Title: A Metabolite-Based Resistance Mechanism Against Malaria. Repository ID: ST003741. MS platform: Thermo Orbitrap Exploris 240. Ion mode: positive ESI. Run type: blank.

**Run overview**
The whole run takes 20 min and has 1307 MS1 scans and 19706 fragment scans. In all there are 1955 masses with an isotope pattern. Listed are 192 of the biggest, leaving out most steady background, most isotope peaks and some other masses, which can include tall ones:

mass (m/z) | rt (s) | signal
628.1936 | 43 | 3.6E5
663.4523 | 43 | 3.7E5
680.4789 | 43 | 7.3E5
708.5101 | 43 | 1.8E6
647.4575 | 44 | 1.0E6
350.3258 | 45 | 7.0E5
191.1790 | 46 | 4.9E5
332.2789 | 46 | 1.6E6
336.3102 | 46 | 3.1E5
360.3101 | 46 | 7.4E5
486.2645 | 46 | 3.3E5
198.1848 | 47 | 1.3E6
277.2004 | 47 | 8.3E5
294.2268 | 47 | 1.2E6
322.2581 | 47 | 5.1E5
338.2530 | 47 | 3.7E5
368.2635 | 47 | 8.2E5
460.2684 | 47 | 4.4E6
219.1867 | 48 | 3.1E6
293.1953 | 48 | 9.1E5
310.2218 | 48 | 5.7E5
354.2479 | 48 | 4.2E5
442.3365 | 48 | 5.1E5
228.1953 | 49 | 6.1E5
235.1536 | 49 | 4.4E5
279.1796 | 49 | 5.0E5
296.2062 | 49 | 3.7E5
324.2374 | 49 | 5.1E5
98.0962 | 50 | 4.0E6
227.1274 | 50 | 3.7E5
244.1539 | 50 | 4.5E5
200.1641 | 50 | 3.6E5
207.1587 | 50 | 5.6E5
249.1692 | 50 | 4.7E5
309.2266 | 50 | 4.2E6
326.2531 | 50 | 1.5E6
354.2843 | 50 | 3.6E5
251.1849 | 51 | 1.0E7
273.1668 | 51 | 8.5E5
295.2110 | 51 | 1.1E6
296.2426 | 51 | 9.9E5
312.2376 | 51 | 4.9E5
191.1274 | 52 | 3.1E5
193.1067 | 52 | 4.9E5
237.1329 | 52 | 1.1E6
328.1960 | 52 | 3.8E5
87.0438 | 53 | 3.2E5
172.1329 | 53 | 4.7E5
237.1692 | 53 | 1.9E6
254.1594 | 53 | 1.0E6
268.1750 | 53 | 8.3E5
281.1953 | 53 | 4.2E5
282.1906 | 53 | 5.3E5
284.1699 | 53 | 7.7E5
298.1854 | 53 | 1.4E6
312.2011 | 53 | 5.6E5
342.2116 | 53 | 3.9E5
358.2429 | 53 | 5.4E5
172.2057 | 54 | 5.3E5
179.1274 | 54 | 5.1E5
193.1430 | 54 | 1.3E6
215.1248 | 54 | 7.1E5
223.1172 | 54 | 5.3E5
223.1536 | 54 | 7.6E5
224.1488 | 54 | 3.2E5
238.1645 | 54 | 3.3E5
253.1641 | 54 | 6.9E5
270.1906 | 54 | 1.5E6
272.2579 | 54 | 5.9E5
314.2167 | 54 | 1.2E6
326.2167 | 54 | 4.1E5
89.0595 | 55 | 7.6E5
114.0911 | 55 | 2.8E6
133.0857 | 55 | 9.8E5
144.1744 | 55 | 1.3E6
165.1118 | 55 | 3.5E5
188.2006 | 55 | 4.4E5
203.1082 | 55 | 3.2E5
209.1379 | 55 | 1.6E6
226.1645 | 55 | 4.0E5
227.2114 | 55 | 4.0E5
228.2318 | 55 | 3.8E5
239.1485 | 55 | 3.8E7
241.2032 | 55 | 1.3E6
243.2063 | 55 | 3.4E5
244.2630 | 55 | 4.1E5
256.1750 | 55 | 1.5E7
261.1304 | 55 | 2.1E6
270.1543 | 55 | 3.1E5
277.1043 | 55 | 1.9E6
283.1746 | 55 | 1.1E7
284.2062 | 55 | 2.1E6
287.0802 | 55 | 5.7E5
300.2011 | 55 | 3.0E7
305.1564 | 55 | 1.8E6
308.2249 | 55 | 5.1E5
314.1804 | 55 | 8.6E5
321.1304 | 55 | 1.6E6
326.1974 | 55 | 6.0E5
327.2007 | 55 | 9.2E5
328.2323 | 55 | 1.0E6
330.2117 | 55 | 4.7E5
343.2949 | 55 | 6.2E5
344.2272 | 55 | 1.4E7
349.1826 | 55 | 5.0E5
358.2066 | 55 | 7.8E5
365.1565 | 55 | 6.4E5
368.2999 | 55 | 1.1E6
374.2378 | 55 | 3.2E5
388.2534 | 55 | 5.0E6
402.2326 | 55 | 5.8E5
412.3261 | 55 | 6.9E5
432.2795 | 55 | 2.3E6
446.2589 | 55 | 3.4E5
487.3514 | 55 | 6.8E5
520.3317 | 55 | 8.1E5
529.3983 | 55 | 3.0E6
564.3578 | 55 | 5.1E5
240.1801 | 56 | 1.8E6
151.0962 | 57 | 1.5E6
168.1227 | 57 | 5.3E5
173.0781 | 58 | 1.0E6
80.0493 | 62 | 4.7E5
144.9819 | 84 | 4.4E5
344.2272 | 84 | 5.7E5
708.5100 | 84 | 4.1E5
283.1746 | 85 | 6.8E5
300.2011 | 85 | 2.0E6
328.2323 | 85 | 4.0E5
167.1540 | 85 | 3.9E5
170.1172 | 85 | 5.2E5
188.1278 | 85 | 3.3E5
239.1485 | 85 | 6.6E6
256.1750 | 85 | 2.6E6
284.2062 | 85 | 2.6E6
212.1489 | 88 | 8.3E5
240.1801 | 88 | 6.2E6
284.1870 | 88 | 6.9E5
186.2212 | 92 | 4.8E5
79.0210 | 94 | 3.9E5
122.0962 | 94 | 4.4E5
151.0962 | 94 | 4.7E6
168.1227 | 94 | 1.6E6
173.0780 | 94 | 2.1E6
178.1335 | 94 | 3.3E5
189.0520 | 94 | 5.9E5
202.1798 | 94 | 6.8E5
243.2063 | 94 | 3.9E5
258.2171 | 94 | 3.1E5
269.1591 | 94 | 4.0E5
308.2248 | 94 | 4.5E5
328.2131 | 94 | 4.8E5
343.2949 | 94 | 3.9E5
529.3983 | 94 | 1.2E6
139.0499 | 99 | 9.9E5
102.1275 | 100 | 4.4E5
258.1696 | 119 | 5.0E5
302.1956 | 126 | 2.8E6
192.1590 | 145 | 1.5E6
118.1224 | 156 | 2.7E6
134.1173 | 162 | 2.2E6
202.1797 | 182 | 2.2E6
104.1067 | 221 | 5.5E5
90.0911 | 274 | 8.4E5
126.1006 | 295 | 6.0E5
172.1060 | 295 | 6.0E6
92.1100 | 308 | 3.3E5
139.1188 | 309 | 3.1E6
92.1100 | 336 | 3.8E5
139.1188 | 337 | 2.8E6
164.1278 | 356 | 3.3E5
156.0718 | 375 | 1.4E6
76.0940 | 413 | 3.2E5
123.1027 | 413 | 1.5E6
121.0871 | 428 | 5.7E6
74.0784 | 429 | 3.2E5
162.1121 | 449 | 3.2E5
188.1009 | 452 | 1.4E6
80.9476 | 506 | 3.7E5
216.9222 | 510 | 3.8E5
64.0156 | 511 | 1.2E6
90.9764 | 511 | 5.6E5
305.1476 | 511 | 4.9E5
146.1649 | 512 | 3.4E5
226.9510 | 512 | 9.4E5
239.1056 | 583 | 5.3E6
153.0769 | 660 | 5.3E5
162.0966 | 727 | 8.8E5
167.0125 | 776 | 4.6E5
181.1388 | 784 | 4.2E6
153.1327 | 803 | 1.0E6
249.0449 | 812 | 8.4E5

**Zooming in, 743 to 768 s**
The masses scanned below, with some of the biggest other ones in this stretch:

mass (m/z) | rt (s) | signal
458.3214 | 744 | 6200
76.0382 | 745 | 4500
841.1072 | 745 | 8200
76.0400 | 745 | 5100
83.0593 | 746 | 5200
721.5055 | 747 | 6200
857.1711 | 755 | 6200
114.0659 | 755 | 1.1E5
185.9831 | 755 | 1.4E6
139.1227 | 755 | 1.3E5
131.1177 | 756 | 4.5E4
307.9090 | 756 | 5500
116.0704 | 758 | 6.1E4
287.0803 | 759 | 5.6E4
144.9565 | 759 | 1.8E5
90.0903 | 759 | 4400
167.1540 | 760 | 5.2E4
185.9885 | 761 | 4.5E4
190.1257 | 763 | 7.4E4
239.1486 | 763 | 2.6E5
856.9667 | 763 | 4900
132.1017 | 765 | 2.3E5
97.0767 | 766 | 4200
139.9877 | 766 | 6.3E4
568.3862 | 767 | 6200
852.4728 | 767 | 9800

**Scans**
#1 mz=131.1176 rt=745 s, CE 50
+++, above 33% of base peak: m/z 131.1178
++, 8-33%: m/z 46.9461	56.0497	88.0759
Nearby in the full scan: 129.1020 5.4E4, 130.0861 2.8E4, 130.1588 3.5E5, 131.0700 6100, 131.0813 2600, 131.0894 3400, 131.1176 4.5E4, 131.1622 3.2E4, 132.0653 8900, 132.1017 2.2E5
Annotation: Likely formula C6H14N2O ([M+H]+, ion C6H15N2O+). (p = 0.88) The spectrum may be mixed.
Chance of each structure for C6H14N2O [M+H]+:
  1-Piperazineethanol, OCCN1CCNCC1 (9%)
  1-(ethylideneamino)-N-(methoxymethyl)-N-methylmethanamine, CC=NCN(C)COC (4%)
  something else (87%)
Peaks:
  m/z 56.0497 C3H6N+ loss of C3H9NO
  m/z 88.0759 C4H10NO+ loss of C2H5N
  m/z 131.1178 C6H15N2O+ (precursor)

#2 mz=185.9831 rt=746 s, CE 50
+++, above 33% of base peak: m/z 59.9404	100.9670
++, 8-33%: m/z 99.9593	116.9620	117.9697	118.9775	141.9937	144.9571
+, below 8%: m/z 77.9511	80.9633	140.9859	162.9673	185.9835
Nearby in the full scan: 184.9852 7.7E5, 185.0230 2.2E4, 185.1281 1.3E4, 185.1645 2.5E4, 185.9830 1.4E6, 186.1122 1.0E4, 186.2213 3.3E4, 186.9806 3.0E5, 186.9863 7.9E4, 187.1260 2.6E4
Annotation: Likely inorganic or metal-containing ion. (p = 0.80)

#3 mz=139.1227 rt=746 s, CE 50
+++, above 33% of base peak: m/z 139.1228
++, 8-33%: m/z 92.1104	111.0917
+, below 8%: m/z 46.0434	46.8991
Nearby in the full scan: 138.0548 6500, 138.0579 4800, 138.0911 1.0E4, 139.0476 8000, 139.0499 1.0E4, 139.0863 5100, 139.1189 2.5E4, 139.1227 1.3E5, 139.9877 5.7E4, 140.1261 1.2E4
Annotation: Best ion formula, uncertain: C8H15N2+.

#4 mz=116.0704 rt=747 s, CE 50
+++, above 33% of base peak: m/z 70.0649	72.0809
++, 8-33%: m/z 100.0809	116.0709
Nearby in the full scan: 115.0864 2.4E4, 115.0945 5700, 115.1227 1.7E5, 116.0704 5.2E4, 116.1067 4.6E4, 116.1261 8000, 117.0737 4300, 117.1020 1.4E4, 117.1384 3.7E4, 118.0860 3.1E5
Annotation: Likely formula C5H9NO2 ([M+H]+, ion C5H10NO2+). (p = 0.73) The spectrum may be mixed.
Chance of each structure for C5H9NO2 [M+H]+:
  Proline, O=C(O)C1CCCN1 (26%)
  something else (74%)
Peaks:
  m/z 70.0649 C4H8N+ loss of CH2O2
  m/z 72.0809 C4H10N+ loss of CO2
  m/z 116.0709 C5H10NO2+ (precursor)

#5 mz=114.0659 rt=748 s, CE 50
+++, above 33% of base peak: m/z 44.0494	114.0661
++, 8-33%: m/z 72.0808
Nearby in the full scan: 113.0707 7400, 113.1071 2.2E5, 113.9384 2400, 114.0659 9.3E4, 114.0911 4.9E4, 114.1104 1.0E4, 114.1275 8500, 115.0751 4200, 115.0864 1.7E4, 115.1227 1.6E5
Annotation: Likely Creatinine, CN1CC(=O)NC1=N (C4H7N3O, [M+H]+). This scan alone may not settle the call. (p = 0.81).
Chance of each structure for C4H7N3O [M+H]+:
  Creatinine, CN1CC(=O)NC1=N (81%)
  something else (19%)
Peaks:
  m/z 44.0494 C2H6N+ loss of C2H2N2O
  m/z 114.0661 C4H8N3O+ (precursor)

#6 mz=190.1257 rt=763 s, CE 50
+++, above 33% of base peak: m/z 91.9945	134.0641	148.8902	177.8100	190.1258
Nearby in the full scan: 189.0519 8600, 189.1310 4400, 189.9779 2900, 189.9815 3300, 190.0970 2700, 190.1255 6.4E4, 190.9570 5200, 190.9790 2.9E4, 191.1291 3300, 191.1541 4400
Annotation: The ion is C9H20NOS+. This scan alone may not settle the call.

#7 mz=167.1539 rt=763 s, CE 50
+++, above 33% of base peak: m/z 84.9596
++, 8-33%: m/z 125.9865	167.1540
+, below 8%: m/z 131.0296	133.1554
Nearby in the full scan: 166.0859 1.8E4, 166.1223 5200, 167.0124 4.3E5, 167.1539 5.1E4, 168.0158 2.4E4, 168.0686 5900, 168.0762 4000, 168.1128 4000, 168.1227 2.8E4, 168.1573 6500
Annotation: Likely inorganic or metal-containing ion. This scan alone may not settle the call. (p = 0.78) The spectrum may be mixed.

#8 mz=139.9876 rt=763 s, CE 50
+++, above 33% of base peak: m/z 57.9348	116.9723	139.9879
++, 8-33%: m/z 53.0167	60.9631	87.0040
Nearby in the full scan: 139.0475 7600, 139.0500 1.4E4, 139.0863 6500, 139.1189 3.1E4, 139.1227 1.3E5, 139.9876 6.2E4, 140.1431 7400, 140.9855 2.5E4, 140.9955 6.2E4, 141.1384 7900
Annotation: Likely inorganic or metal-containing ion. (p = 0.65)

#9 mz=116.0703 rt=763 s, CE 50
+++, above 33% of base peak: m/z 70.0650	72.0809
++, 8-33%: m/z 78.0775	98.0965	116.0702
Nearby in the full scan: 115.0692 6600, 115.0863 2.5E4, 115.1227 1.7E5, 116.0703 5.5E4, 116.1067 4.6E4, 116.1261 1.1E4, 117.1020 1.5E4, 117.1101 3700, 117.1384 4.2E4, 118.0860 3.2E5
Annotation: Likely formula C5H9NO2 ([M+H]+, ion C5H10NO2+). (p = 0.75) The spectrum may be mixed.
Peaks:
  m/z 70.0650 C4H8N+ loss of CH2O2
  m/z 72.0809 C4H10N+ loss of CO2
  m/z 116.0702 C5H10NO2+ (precursor)

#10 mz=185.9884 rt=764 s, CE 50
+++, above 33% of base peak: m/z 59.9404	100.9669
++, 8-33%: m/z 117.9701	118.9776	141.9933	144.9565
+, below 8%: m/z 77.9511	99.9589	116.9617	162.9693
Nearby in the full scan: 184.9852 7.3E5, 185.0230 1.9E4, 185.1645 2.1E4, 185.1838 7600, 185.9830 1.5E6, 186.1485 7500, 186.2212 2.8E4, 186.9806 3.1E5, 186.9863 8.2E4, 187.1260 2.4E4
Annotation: Likely inorganic or metal-containing ion. (p = 0.80) The spectrum may be mixed.

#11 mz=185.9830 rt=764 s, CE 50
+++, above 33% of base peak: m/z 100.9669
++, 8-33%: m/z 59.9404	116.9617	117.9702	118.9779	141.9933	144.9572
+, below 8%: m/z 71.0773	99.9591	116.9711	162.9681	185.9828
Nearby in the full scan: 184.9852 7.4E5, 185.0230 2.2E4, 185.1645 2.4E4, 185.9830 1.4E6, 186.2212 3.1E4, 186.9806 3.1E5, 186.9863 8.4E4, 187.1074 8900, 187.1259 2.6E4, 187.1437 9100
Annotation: Likely inorganic or metal-containing ion. (p = 0.80)

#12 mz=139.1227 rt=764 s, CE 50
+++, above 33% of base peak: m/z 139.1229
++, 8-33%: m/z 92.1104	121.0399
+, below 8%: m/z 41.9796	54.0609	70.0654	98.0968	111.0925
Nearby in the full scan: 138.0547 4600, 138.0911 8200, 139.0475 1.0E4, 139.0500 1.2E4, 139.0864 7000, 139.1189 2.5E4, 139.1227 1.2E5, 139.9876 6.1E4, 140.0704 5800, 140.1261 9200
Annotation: The ion is C8H15N2+. This scan alone may not settle the call.

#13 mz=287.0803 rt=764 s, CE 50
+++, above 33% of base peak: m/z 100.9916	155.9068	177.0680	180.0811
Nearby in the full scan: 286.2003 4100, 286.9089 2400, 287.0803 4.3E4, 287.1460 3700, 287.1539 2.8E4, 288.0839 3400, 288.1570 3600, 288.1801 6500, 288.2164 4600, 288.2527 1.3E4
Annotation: Tentatively CCC1(COP(C)(=O)OC)COP(C)(=O)OC1 (C9H20O6P2, [M+H]+). This scan alone may not settle the call. (p = 0.66).
Chance of each structure for C9H20O6P2 [M+H]+:
  CCC1(COP(C)(=O)OC)COP(C)(=O)OC1 (66%)
  something else (34%)
Peaks:
  m/z 177.0680 C7H14O3P+

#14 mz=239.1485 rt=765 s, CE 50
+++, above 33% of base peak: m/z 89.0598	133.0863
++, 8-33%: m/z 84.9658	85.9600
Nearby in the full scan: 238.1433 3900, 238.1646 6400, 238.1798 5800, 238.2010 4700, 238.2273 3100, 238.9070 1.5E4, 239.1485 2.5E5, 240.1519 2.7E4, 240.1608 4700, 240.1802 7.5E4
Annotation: Likely formula C10H22O6 ([M+H]+, ion C10H23O6+). (p = 0.89).
Chance of each structure for C10H22O6 [M+H]+:
  pentaethylene glycol, OCCOCCOCCOCCOCCO (37%)
  something else (63%)
Peaks:
  m/z 89.0598 C4H9O2+
  m/z 133.0863 C6H13O3+

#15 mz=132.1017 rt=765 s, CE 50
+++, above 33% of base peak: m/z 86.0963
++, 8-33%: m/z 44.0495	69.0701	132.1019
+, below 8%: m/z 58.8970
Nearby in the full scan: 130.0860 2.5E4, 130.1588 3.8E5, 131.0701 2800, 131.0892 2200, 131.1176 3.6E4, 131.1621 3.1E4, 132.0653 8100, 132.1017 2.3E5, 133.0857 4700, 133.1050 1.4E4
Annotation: Likely Leucine, CC(C)CC(N)C(=O)O or a close isomer (C6H13NO2, [M+H]+). (p = 0.82). Likely class: Carboxylic acids and derivatives.
Peaks:
  m/z 44.0495 C2H6N+ loss of C4H8O2
  m/z 69.0701 C5H9+ loss of CH5NO2
  m/z 86.0963 C5H12N+ loss of CH2O2
  m/z 132.1019 C6H14NO2+ (precursor)

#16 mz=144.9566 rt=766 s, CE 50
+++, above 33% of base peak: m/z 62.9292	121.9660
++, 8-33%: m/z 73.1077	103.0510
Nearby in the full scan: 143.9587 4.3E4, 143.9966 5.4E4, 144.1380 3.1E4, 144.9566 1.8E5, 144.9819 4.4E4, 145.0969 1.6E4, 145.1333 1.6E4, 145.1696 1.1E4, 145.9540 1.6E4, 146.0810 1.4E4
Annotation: Likely inorganic or metal-containing ion. (p = 0.80)

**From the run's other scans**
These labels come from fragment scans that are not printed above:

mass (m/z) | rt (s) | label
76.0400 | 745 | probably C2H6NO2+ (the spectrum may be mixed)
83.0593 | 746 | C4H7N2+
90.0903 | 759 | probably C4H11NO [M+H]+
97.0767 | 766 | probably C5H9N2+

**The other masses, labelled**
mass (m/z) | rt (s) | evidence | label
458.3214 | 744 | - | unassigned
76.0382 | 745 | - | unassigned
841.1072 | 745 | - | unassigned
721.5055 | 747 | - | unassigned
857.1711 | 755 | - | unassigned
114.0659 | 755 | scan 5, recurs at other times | likely Creatinine, C4H7N3O [M+H]+ (perhaps background, or a peak's tail)
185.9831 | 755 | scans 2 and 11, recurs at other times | probably an inorganic or metal-containing ion (perhaps background, or a peak's tail)
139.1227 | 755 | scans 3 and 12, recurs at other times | tentatively C8H15N2+ (perhaps background, or a peak's tail)
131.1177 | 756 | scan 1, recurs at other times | probably C6H14N2O [M+H]+ (the spectrum may be mixed) (perhaps background, or a peak's tail)
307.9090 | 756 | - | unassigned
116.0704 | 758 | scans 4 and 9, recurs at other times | probably C5H9NO2 [M+H]+ (the spectrum may be mixed) (perhaps background, or a peak's tail)
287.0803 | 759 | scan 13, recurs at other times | tentatively CCC1(COP(C)(=O)OC)COP(C)(=O)OC1, C9H20O6P2 [M+H]+, usually a lab contaminant (perhaps background, or a peak's tail)
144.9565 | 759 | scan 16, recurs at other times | probably an inorganic or metal-containing ion (perhaps background, or a peak's tail)
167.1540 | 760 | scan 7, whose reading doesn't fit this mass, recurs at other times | unassigned (perhaps background, or a peak's tail)
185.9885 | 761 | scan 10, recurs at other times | probably an inorganic or metal-containing ion (perhaps background, or a peak's tail)
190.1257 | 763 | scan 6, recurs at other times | probably C9H20NOS+ (perhaps background, or a peak's tail)
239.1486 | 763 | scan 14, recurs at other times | probably C10H22O6 [M+H]+ (perhaps background, or a peak's tail)
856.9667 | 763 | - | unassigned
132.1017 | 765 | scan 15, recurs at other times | likely Leucine or an isomer, C6H13NO2 [M+H]+ (perhaps background, or a peak's tail)
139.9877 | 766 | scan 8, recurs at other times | probably an inorganic or metal-containing ion (perhaps background, or a peak's tail)
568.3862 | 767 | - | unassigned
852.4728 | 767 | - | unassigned